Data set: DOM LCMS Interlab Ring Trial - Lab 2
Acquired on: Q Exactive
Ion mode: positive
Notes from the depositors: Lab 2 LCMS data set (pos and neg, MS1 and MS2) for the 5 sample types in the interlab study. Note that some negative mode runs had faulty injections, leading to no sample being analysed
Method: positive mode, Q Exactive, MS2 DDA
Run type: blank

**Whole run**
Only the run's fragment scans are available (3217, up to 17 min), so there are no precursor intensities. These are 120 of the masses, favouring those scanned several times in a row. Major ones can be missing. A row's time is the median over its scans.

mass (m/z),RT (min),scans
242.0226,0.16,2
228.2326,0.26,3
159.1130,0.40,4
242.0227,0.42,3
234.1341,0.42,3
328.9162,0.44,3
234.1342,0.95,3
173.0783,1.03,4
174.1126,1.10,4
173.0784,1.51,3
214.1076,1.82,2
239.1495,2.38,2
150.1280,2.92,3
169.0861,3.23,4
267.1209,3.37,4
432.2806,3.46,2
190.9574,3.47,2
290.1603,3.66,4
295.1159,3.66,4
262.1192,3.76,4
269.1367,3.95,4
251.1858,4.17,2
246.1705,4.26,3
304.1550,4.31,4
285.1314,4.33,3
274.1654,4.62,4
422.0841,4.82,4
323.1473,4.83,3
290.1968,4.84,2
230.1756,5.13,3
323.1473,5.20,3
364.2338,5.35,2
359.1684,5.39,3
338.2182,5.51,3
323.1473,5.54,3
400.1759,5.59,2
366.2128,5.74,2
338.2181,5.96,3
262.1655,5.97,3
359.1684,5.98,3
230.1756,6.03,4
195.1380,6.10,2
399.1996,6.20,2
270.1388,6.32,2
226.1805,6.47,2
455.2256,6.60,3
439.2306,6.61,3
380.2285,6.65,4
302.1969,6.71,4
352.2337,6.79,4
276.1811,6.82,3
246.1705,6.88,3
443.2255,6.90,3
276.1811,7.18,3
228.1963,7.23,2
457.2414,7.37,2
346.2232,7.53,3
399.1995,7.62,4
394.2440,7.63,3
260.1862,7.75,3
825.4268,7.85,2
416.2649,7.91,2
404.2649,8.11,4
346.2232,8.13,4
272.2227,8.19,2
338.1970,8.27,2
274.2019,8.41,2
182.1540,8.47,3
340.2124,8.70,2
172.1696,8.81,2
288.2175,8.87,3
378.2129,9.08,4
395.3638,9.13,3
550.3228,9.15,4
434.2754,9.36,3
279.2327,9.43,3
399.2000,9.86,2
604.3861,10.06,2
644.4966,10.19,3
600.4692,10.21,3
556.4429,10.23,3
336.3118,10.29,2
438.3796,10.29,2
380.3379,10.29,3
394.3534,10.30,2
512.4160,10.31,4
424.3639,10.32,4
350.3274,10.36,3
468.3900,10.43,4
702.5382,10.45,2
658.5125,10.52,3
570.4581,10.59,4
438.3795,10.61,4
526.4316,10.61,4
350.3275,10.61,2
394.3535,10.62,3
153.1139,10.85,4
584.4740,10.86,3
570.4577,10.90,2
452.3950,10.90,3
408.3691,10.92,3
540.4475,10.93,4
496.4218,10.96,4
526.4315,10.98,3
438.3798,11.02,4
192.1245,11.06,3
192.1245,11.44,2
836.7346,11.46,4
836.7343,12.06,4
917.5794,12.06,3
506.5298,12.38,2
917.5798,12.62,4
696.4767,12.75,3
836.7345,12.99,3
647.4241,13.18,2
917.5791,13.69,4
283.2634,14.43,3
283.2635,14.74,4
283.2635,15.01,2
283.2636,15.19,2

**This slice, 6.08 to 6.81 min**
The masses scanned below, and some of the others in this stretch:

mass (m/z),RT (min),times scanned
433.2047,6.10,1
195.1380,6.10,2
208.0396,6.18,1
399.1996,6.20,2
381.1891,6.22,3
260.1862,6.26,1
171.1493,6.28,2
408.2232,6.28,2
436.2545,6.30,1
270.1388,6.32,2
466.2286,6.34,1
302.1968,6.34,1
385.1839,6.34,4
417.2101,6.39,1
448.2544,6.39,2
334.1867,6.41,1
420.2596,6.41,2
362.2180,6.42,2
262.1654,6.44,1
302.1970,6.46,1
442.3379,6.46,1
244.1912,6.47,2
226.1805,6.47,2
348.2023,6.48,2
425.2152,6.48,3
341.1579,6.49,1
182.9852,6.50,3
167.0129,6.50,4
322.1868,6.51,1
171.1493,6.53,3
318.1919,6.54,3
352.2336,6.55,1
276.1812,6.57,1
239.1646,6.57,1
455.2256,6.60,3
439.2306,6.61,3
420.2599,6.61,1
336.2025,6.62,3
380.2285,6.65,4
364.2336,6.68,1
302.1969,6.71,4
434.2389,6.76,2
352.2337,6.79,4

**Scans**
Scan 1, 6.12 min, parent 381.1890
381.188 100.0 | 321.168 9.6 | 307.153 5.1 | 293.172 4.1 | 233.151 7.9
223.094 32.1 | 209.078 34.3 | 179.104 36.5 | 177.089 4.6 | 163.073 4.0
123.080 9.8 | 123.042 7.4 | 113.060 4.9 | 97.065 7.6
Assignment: C18H30NaO7+; most likely C18H30O7 as [M+Na]+. No structure assigned.
Peaks:
  97.065: C6H9O+
  113.060: C6H9O2+
  123.042: C5H8NaO2+
  163.073: C8H12NaO2+
  177.089: C9H14NaO2+
  179.104: C9H16NaO2+
  209.078: C9H14NaO4+
  223.094: C10H16NaO4+
  233.151: C13H22NaO2+
  293.172: C15H26NaO4+ (loss of C3H4O3)
  307.153: C15H24NaO5+ (loss of C3H6O2)
  321.168: C16H26NaO5+ (loss of C2H4O2)
  381.188: C18H30NaO7+ precursor

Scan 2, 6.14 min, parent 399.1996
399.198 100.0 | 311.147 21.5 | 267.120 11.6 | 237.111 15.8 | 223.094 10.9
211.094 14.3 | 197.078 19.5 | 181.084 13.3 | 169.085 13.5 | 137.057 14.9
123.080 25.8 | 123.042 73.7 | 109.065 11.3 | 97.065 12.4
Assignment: C18H32NaO8+; most likely C18H32O8 as [M+Na]+. No structure assigned.
Peaks:
  97.065: C6H9O+
  109.065: C7H9O+
  123.042: C5H8NaO2+
  137.057: C6H10NaO2+
  169.085: C9H13O3+
  181.084: C8H14NaO3+
  197.078: C8H14NaO4+
  211.094: C9H16NaO4+
  223.094: C10H16NaO4+
  237.111: C11H18NaO4+
  267.120: C12H20NaO5+
  311.147: C14H24NaO6+ (loss of C4H8O2)
  399.198: C18H32NaO8+ precursor

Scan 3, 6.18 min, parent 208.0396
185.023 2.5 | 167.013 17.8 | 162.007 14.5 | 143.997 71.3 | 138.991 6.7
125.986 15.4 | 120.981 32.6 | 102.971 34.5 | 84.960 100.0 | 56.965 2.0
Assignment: Probably not a sample metabolite as such: calcium adduct ion, CaC7H10N3O2+.

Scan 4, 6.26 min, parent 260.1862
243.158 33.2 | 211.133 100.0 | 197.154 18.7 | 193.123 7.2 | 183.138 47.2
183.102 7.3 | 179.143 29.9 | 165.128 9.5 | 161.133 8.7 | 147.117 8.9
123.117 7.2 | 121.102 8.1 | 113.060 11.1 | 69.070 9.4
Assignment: C13H26NO4+; most likely C13H22O4 as [M+NH4]+. No structure assigned.
Peaks:
  69.070: C5H9+
  113.060: C6H9O2+
  123.117: C9H15+
  147.117: C11H15+
  161.133: C12H17+
  165.128: C11H17O+
  179.143: C12H19O+
  183.102: C10H15O3+
  183.138: C11H19O2+ (loss of C2H7NO2)
  193.123: C12H17O2+
  197.154: C12H21O2+ (loss of CH5NO2)
  211.133: C12H19O3+
  243.158: C13H23O4+ (loss of NH3)

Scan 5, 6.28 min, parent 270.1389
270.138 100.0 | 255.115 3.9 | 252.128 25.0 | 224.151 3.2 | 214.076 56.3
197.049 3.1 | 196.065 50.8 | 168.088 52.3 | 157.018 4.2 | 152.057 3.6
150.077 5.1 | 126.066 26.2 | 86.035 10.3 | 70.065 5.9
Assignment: C11H20N5OS+; most likely C11H19N5OS as [M+H]+. No structure assigned. Likely class: Triazines.
Peaks:
  70.065: C4H8N+
  126.066: C5H8N3O+
  150.077: C6H8N5+
  152.057: C5H6N5O+
  157.018: C4H5N4OS+
  168.088: C6H10N5O+
  196.065: C7H10N5S+ (loss of C4H10O)
  197.049: C7H9N4OS+ (loss of C4H11N)
  214.076: C7H12N5OS+ (loss of C4H8)
  224.151: C10H18N5O+ (loss of CH2S)
  252.128: C11H18N5S+ (loss of H2O)
  270.138: C11H20N5OS+ precursor
Candidates for C11H19N5OS [M+H]+, with the chance of each:
  0.49 CS(=O)c1nc(NC2CC2)nc(NC(C)(C)C)n1
  0.51 not listed

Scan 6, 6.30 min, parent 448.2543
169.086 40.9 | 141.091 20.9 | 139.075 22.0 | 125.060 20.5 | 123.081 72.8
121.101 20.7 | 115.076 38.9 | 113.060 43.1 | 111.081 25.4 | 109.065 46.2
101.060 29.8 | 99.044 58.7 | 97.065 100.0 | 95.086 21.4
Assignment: Tentative composition C21H38NO9+. The call may need more than this one scan.
Peaks:
  95.086: C7H11+
  97.065: C6H9O+
  99.044: C5H7O2+
  101.060: C5H9O2+
  109.065: C7H9O+
  111.081: C7H11O+
  113.060: C6H9O2+
  115.076: C6H11O2+
  125.060: C7H9O2+
  139.075: C8H11O2+
  141.091: C8H13O2+
  169.086: C9H13O3+

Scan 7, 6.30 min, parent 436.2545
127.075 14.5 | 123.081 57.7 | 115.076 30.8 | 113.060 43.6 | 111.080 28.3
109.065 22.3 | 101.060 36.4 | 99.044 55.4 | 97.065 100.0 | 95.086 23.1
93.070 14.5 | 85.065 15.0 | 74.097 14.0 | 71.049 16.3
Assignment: C20H38NO9+; most likely C20H34O9 as [M+NH4]+. No structure assigned.
Peaks:
  71.049: C4H7O+
  85.065: C5H9O+
  93.070: C7H9+
  95.086: C7H11+
  97.065: C6H9O+
  99.044: C5H7O2+
  101.060: C5H9O2+
  109.065: C7H9O+
  111.080: C7H11O+
  113.060: C6H9O2+
  115.076: C6H11O2+
  127.075: C7H11O2+

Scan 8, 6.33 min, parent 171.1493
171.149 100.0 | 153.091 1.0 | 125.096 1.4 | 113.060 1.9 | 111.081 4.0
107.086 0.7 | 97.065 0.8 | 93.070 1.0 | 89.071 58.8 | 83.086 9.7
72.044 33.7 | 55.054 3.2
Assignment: C9H19N2O+; most likely C9H18N2O as [M+H]+. No structure assigned.
Peaks:
  55.054: C4H7+
  72.044: C3H6NO+ (loss of C6H13N)
  83.086: C6H11+ (loss of C3H8N2O)
  89.071: C3H9N2O+ (loss of C6H10)
  111.081: C7H11O+ (loss of C2H8N2)
  171.149: C9H19N2O+ precursor
Candidates for C9H18N2O [M+H]+, with the chance of each:
  0.28 3-Cyclohexyl-1,1-dimethylurea, CN(C)C(=O)NC1CCCCC1
  0.72 not listed

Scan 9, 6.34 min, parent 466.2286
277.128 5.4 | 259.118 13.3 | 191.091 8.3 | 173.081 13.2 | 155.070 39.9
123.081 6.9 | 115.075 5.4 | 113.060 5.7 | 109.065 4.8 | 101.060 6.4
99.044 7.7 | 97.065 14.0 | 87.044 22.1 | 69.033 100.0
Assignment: [M+NH4]+ of C20H32O11; best candidate, uncertain: CC(O)CC(=O)OC(C)CC(=O)OC(C)CC(=O)OC(C)CC(=O)OC(C)CC(=O)O. Likely class: Carboxylic acids and derivatives.
Peaks:
  69.033: C4H5O+
  87.044: C4H7O2+
  97.065: C6H9O+
  99.044: C5H7O2+
  101.060: C5H9O2+
  109.065: C7H9O+
  113.060: C6H9O2+
  115.075: C6H11O2+
  155.070: C8H11O3+
  173.081: C8H13O4+
  191.091: C8H15O5+
  259.118: C12H19O6+
  277.128: C12H21O7+
Candidates for C20H32O11 [M+NH4]+, with the chance of each:
  0.65 CC(O)CC(=O)OC(C)CC(=O)OC(C)CC(=O)OC(C)CC(=O)OC(C)CC(=O)O
  0.35 not listed

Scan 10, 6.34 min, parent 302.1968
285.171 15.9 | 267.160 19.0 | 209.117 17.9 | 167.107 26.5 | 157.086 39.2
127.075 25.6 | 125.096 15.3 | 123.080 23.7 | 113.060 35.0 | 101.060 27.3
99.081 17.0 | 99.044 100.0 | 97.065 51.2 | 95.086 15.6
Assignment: Composition C15H28NO5+; not identified further.
Peaks:
  95.086: C7H11+
  97.065: C6H9O+
  99.044: C5H7O2+
  99.081: C6H11O+
  101.060: C5H9O2+
  113.060: C6H9O2+
  125.096: C8H13O+
  127.075: C7H11O2+
  157.086: C8H13O3+
  167.107: C10H15O2+
  209.117: C12H17O3+
  267.160: C15H23O4+ (loss of H2O + NH3)
  285.171: C15H25O5+ (loss of NH3)

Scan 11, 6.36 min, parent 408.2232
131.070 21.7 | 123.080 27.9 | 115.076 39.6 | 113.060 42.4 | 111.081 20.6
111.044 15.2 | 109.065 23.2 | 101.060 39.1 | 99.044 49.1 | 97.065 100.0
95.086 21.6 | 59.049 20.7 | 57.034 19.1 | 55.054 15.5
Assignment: C18H34NO9+; most likely C18H30O9 as [M+NH4]+. No structure assigned.
Peaks:
  55.054: C4H7+
  57.034: C3H5O+
  59.049: C3H7O+
  95.086: C7H11+
  97.065: C6H9O+
  99.044: C5H7O2+
  101.060: C5H9O2+
  109.065: C7H9O+
  111.044: C6H7O2+
  111.081: C7H11O+
  113.060: C6H9O2+
  115.076: C6H11O2+
  131.070: C6H11O3+

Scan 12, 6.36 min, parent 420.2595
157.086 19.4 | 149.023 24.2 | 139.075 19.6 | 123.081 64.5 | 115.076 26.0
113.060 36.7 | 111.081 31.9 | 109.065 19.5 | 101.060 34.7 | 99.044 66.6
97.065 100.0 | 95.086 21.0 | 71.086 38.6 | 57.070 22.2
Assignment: C20H38NO8+; most likely C20H34O8 as [M+NH4]+. No structure assigned.
Peaks:
  57.070: C4H9+
  71.086: C5H11+
  95.086: C7H11+
  97.065: C6H9O+
  99.044: C5H7O2+
  101.060: C5H9O2+
  109.065: C7H9O+
  111.081: C7H11O+
  113.060: C6H9O2+
  115.076: C6H11O2+
  139.075: C8H11O2+
  149.023: C8H5O3+
  157.086: C8H13O3+

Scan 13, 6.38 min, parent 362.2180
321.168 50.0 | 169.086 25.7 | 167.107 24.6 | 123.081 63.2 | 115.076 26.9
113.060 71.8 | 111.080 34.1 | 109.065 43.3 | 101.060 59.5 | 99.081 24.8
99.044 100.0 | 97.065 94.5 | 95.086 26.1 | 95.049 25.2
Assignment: C17H32NO7+; most likely C17H28O7 as [M+NH4]+. No structure assigned.
Peaks:
  95.049: C6H7O+
  95.086: C7H11+
  97.065: C6H9O+
  99.044: C5H7O2+
  99.081: C6H11O+
  101.060: C5H9O2+
  109.065: C7H9O+
  111.080: C7H11O+
  113.060: C6H9O2+
  115.076: C6H11O2+
  167.107: C10H15O2+
  169.086: C9H13O3+

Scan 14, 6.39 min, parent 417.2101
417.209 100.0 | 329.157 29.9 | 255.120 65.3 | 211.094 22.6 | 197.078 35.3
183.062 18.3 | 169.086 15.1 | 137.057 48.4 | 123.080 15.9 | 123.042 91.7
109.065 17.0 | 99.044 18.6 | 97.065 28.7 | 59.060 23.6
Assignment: Fragments with one fitting formula: 109.065 C7H9O+, 99.044 C5H7O2+, 97.065 C6H9O+, 59.060 C2H7N2+. Candidate ion formulas, none certain: C18H34NaO9+ 0.24. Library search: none.

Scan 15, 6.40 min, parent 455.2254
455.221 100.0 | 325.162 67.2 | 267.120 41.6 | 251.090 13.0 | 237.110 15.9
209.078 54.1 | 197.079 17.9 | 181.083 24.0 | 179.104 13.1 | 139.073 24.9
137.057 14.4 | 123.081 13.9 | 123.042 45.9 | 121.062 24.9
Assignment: Candidate ion formulas, none certain: C21H36NaO9+ 0.28. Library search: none.

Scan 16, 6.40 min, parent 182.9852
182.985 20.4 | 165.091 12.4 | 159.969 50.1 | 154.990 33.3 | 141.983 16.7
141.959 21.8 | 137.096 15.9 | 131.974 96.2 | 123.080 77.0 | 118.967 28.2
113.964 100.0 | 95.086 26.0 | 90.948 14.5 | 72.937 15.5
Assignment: Reads as inorganic or metal-containing ion.

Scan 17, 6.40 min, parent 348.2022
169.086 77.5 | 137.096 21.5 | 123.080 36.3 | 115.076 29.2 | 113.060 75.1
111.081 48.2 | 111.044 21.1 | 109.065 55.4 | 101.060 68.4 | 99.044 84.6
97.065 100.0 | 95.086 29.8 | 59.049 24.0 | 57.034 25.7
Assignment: C16H30NO7+; most likely C16H26O7 as [M+NH4]+. No structure assigned.
Peaks:
  57.034: C3H5O+
  59.049: C3H7O+
  95.086: C7H11+
  97.065: C6H9O+
  99.044: C5H7O2+
  101.060: C5H9O2+
  109.065: C7H9O+
  111.044: C6H7O2+
  111.081: C7H11O+
  113.060: C6H9O2+
  115.076: C6H11O2+
  169.086: C9H13O3+

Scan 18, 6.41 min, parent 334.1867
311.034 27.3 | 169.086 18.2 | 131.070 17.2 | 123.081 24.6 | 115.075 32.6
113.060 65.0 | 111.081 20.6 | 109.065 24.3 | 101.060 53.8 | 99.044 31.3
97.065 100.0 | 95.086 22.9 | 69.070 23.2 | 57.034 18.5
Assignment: C15H28NO7+; most likely C15H24O7 as [M+NH4]+. No structure assigned.
Peaks:
  57.034: C3H5O+
  69.070: C5H9+
  95.086: C7H11+
  97.065: C6H9O+
  99.044: C5H7O2+
  101.060: C5H9O2+
  109.065: C7H9O+
  111.081: C7H11O+
  113.060: C6H9O2+
  115.075: C6H11O2+
  131.070: C6H11O3+
  169.086: C9H13O3+
Candidates for C15H24O7 [M+NH4]+, with the chance of each:
  0.11 CC1(C)OCC(C2OC(C)(C)OC2C2OC(C)(C)OC2=O)O1
  0.89 not listed

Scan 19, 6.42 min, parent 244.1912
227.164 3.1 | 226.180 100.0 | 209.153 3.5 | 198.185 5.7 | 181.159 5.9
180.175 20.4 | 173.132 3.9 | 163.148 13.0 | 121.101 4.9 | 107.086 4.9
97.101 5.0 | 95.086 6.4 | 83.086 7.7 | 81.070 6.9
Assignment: C13H26NO3+; most likely C13H25NO3 as [M+H]+. No structure assigned. Likely class: Fatty Acyls.
Peaks:
  81.070: C6H9+
  83.086: C6H11+
  95.086: C7H11+
  97.101: C7H13+
  107.086: C8H11+
  163.148: C12H19+
  180.175: C12H22N+ (loss of CH2O2 + H2O)
  181.159: C12H21O+ (loss of CH5NO2)
  198.185: C12H24NO+ (loss of CH2O2)
  226.180: C13H24NO2+ (loss of H2O)
Candidates for C13H25NO3 [M+H]+, with the chance of each:
  0.21 13-amino-13-oxotridecanoic acid, NC(=O)CCCCCCCCCCCC(=O)O (in silico)
  0.79 not listed

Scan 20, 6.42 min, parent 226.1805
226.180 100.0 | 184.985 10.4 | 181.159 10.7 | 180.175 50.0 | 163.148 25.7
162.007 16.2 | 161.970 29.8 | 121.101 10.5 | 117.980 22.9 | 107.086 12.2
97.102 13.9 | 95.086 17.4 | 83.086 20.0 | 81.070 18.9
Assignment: Comes out with scan 19, and together they fit one molecule, C13H25NO3, as [M+H]+ there and [M+H-H2O]+ here. So this ion is probably C13H24NO2+.
Peaks:
  81.070: C6H9+
  83.086: C6H11+
  95.086: C7H11+
  97.102: C7H13+
  107.086: C8H11+
  163.148: C12H19+ (loss of CH5NO2)
  180.175: C12H22N+ (loss of CH2O2)
  181.159: C12H21O+ (loss of CH3NO)
  226.180: C13H24NO2+ precursor
Candidates, with the chance of each:
  0.09 13-amino-13-oxotridecanoic acid, NC(=O)CCCCCCCCCCCC(=O)O as [M+H-H2O]+ (in silico)
  0.05 azacyclotetradecane-2,14-dione, O=C1CCCCCCCCCCCC(=O)N1 as [M+H]+
  0.86 not listed

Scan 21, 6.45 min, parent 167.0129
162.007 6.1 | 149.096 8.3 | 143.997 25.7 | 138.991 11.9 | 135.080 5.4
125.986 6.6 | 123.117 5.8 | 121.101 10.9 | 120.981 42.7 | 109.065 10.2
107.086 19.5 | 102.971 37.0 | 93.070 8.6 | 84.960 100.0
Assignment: Reads as inorganic or metal-containing ion. This scan alone may not settle the call.

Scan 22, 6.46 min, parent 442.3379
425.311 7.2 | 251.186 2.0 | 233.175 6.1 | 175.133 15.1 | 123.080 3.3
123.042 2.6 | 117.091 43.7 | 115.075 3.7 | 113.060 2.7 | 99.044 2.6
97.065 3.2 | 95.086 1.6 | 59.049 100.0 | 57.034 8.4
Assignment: Likely PPG (7), CC(O)COC(C)COC(C)COC(C)COC(C)COC(C)COC(C)CO (C21H44O8, [M+NH4]+). Likely class: Organooxygen compounds.
Peaks:
  57.034: C3H5O+
  59.049: C3H7O+
  117.091: C6H13O2+
  175.133: C9H19O3+
  233.175: C12H25O4+
  425.311: C21H45O8+ (loss of NH3)
Candidates for C21H44O8 [M+NH4]+, with the chance of each:
  0.85 PPG (7), CC(O)COC(C)COC(C)COC(C)COC(C)COC(C)COC(C)CO
  0.03 CC(O)COCC(C)OCC(C)OCC(C)OCC(C)OCC(C)OCC(C)O
  0.12 not listed

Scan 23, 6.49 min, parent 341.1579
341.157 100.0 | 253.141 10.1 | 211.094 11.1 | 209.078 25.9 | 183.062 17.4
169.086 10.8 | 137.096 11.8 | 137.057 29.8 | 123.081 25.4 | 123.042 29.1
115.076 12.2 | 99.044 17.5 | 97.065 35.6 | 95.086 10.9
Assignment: C15H26NaO7+; most likely C15H26O7 as [M+Na]+. No structure assigned.
Peaks:
  95.086: C7H11+
  97.065: C6H9O+
  99.044: C5H7O2+
  115.076: C6H11O2+
  123.042: C5H8NaO2+
  137.057: C6H10NaO2+
  169.086: C9H13O3+
  183.062: C7H12NaO4+
  209.078: C9H14NaO4+
  211.094: C9H16NaO4+
  253.141: C12H22NaO4+ (loss of C3H4O3)
  341.157: C15H26NaO7+ precursor

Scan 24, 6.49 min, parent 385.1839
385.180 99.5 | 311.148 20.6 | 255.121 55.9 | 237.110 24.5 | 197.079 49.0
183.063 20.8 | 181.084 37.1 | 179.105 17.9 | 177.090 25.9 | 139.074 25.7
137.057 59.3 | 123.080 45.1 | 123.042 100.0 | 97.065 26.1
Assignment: Fragments with one fitting formula: 97.065 C6H9O+. Candidate ion formulas, none certain: C17H30NaO8+ 0.31. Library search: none.

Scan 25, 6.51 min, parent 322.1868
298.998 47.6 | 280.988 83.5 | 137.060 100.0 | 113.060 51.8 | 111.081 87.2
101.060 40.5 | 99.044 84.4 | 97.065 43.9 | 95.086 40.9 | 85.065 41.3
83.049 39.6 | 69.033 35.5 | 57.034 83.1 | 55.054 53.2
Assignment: C14H28NO7+; most likely C14H24O7 as [M+NH4]+. No structure assigned.
Peaks:
  55.054: C4H7+
  57.034: C3H5O+
  69.033: C4H5O+
  83.049: C5H7O+
  85.065: C5H9O+
  95.086: C7H11+
  97.065: C6H9O+
  99.044: C5H7O2+
  101.060: C5H9O2+
  111.081: C7H11O+
  113.060: C6H9O2+
  137.060: C8H9O2+

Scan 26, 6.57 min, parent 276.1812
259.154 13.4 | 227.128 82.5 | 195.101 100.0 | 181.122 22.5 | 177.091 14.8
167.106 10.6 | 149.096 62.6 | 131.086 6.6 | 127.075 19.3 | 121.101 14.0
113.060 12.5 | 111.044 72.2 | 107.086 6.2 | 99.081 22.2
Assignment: Composition C13H26NO5+; not identified further. Likely class: Fatty Acyls.
Peaks:
  99.081: C6H11O+
  107.086: C8H11+
  111.044: C6H7O2+
  113.060: C6H9O2+
  127.075: C7H11O2+
  131.086: C10H11+
  149.096: C10H13O+
  167.106: C10H15O2+
  177.091: C11H13O2+
  181.122: C11H17O2+
  195.101: C11H15O3+
  227.128: C12H19O4+
  259.154: C13H23O5+ (loss of NH3)

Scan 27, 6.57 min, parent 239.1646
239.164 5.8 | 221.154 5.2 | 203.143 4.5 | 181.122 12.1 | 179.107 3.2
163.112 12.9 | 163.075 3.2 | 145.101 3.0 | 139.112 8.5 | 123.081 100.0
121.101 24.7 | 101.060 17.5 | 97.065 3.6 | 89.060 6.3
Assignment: Composition C14H23O3+; not identified further.
Peaks:
  101.060: C5H9O2+
  139.112: C9H15O+
  163.112: C11H15O+ (loss of C3H8O2)
  181.122: C11H17O2+ (loss of C3H6O)
  203.143: C14H19O+ (loss of 2 H2O)
  221.154: C14H21O2+ (loss of H2O)
  239.164: C14H23O3+ precursor

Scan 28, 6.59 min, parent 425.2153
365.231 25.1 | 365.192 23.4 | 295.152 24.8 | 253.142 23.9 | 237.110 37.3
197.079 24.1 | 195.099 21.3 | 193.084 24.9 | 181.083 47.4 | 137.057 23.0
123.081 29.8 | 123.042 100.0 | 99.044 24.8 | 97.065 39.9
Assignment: Fragments with one fitting formula: 99.044 C5H7O2+, 97.065 C6H9O+. Candidate ion formulas, none certain: C20H34NaO8+ 0.23. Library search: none.

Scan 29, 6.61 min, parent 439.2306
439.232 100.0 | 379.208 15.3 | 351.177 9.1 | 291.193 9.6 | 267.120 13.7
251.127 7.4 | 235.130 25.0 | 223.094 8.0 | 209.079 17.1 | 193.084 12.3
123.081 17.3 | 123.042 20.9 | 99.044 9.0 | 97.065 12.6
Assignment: C21H36NaO8+; most likely C21H36O8 as [M+Na]+. No structure assigned.
Peaks:
  97.065: C6H9O+
  99.044: C5H7O2+
  123.042: C5H8NaO2+
  193.084: C9H14NaO3+
  209.079: C9H14NaO4+
  223.094: C10H16NaO4+
  235.130: C12H20NaO3+
  251.127: C12H20NaO4+
  267.120: C12H20NaO5+
  291.193: C16H28NaO3+
  351.177: C17H28NaO6+ (loss of C4H8O2)
  379.208: C19H32NaO6+ (loss of C2H4O2)
  439.232: C21H36NaO8+ precursor
Candidates for C21H36O8 [M+Na]+, with the chance of each:
  0.13 4-O-Methylbotcinolide, CCCCC(O)C=CC(=O)OC1C(C)OC(=O)C(C)C(O)C(C)(OC)C(O)C1C
  0.06 CCCCC(O)C=CC(=O)OC1C(C)OC(C)(C(O)C(C)C(=O)OC)C(O)C1C
  0.81 not listed

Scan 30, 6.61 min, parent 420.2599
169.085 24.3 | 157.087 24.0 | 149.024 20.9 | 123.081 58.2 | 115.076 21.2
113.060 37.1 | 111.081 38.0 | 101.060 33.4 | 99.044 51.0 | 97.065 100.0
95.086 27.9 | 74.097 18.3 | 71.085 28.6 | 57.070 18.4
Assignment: C20H38NO8+; most likely C20H34O8 as [M+NH4]+. No structure assigned.
Peaks:
  57.070: C4H9+
  71.085: C5H11+
  95.086: C7H11+
  97.065: C6H9O+
  99.044: C5H7O2+
  101.060: C5H9O2+
  111.081: C7H11O+
  113.060: C6H9O2+
  115.076: C6H11O2+
  149.024: C8H5O3+
  157.087: C8H13O3+
  169.085: C9H13O3+

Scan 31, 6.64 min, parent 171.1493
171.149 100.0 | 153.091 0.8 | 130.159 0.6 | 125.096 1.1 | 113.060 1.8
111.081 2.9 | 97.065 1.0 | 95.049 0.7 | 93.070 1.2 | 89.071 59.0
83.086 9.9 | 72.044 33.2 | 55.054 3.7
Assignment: C9H19N2O+; most likely C9H18N2O as [M+H]+. No structure assigned.
Peaks:
  55.054: C4H7+
  72.044: C3H6NO+ (loss of C6H13N)
  83.086: C6H11+ (loss of C3H8N2O)
  89.071: C3H9N2O+ (loss of C6H10)
  111.081: C7H11O+ (loss of C2H8N2)
  171.149: C9H19N2O+ precursor
Candidates for C9H18N2O [M+H]+, with the chance of each:
  0.28 3-Cyclohexyl-1,1-dimethylurea, CN(C)C(=O)NC1CCCCC1
  0.72 not listed

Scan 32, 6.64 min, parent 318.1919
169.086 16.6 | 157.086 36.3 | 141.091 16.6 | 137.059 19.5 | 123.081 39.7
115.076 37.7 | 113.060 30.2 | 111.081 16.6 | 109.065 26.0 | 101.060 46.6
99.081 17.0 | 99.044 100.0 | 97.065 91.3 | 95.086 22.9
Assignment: Composition C15H28NO6+; not identified further.
Peaks:
  95.086: C7H11+
  97.065: C6H9O+
  99.044: C5H7O2+
  99.081: C6H11O+
  101.060: C5H9O2+
  109.065: C7H9O+
  111.081: C7H11O+
  113.060: C6H9O2+
  115.076: C6H11O2+
  137.059: C8H9O2+
  141.091: C8H13O2+
  157.086: C8H13O3+
  169.086: C9H13O3+

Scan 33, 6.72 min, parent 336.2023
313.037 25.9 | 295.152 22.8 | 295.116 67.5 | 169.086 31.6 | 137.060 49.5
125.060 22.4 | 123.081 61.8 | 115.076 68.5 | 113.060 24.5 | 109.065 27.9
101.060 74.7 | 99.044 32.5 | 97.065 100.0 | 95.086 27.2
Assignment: C15H30NO7+; most likely C15H26O7 as [M+NH4]+. No structure assigned.
Peaks:
  95.086: C7H11+
  97.065: C6H9O+
  99.044: C5H7O2+
  101.060: C5H9O2+
  109.065: C7H9O+
  113.060: C6H9O2+
  115.076: C6H11O2+
  125.060: C7H9O2+
  137.060: C8H9O2+
  169.086: C9H13O3+

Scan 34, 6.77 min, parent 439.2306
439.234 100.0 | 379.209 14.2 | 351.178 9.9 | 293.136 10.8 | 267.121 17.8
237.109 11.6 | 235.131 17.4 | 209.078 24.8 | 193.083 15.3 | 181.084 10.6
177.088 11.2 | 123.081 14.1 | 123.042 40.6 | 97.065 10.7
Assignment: Precursor loses C2H4O2 to 379.209. Fragments with one fitting formula: 97.065 C6H9O+. Candidate ion formulas, none certain: C21H36NaO8+ 0.10. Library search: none.

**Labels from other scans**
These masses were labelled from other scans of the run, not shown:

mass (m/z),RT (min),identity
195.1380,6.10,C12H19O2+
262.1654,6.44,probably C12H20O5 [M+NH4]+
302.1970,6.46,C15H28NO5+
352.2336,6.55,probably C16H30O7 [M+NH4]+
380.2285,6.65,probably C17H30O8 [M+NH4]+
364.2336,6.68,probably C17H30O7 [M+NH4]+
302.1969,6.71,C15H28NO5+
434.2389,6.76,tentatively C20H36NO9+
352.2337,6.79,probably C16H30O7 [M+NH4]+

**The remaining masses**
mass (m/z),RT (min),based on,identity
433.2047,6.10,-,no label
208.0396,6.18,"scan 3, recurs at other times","probably a calcium adduct ion (perhaps background, or a peak's tail)"
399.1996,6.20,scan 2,probably C18H32O8 [M+Na]+
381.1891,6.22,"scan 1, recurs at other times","probably C18H30O7 [M+Na]+ (perhaps background, or a peak's tail)"
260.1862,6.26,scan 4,probably C13H22O4 [M+NH4]+
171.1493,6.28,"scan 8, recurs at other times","probably C9H18N2O [M+H]+ (perhaps background, or a peak's tail)"
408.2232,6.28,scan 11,probably C18H30O9 [M+NH4]+
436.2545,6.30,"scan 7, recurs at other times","probably C20H34O9 [M+NH4]+ (perhaps background, or a peak's tail)"
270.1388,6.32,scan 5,probably C11H19N5OS [M+H]+
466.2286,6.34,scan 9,"tentatively CC(O)CC(=O)OC(C)CC(=O)OC(C)CC(=O)OC(C)CC(=O)OC(C)CC(=O)O, C20H32O11 [M+NH4]+"
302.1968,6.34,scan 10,C15H28NO5+
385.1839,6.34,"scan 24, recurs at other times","no label (perhaps background, or a peak's tail)"
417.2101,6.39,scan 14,no label
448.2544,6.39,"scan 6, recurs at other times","tentatively C21H38NO9+ (perhaps background, or a peak's tail)"
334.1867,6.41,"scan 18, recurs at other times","probably C15H24O7 [M+NH4]+ (perhaps background, or a peak's tail)"
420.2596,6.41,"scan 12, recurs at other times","probably C20H34O8 [M+NH4]+ (perhaps background, or a peak's tail)"
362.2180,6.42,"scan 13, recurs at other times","probably C17H28O7 [M+NH4]+ (perhaps background, or a peak's tail)"
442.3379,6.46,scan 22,"likely PPG (7), C21H44O8 [M+NH4]+, usually a lab contaminant"
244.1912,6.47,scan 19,probably C13H25NO3 [M+H]+
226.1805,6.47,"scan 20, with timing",probably [M+H-H2O]+ of the molecule that gives 244.1912 (C13H25NO3)
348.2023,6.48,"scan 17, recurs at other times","probably C16H26O7 [M+NH4]+ (perhaps background, or a peak's tail)"
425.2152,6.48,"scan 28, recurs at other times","no label (perhaps background, or a peak's tail)"
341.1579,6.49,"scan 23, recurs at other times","probably C15H26O7 [M+Na]+ (perhaps background, or a peak's tail)"
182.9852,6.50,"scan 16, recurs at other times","probably an inorganic or metal-containing ion (perhaps background, or a peak's tail)"
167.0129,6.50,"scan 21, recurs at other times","probably an inorganic or metal-containing ion (perhaps background, or a peak's tail)"
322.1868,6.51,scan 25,probably C14H24O7 [M+NH4]+
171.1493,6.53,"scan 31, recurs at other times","probably C9H18N2O [M+H]+ (perhaps background, or a peak's tail)"
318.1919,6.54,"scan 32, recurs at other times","C15H28NO6+ (perhaps background, or a peak's tail)"
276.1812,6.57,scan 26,C13H26NO5+
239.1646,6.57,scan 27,C14H23O3+
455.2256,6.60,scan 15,no label
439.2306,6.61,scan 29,probably C21H36O8 [M+Na]+
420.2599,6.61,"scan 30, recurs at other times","probably C20H34O8 [M+NH4]+ (perhaps background, or a peak's tail)"
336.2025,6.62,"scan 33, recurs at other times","probably C15H26O7 [M+NH4]+ (perhaps background, or a peak's tail)"

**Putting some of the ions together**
- At 6.47 min, 2 masses probably come from one molecule, C13H25NO3: 244.1912 [M+H]+ and 226.1805 [M+H-H2O]+.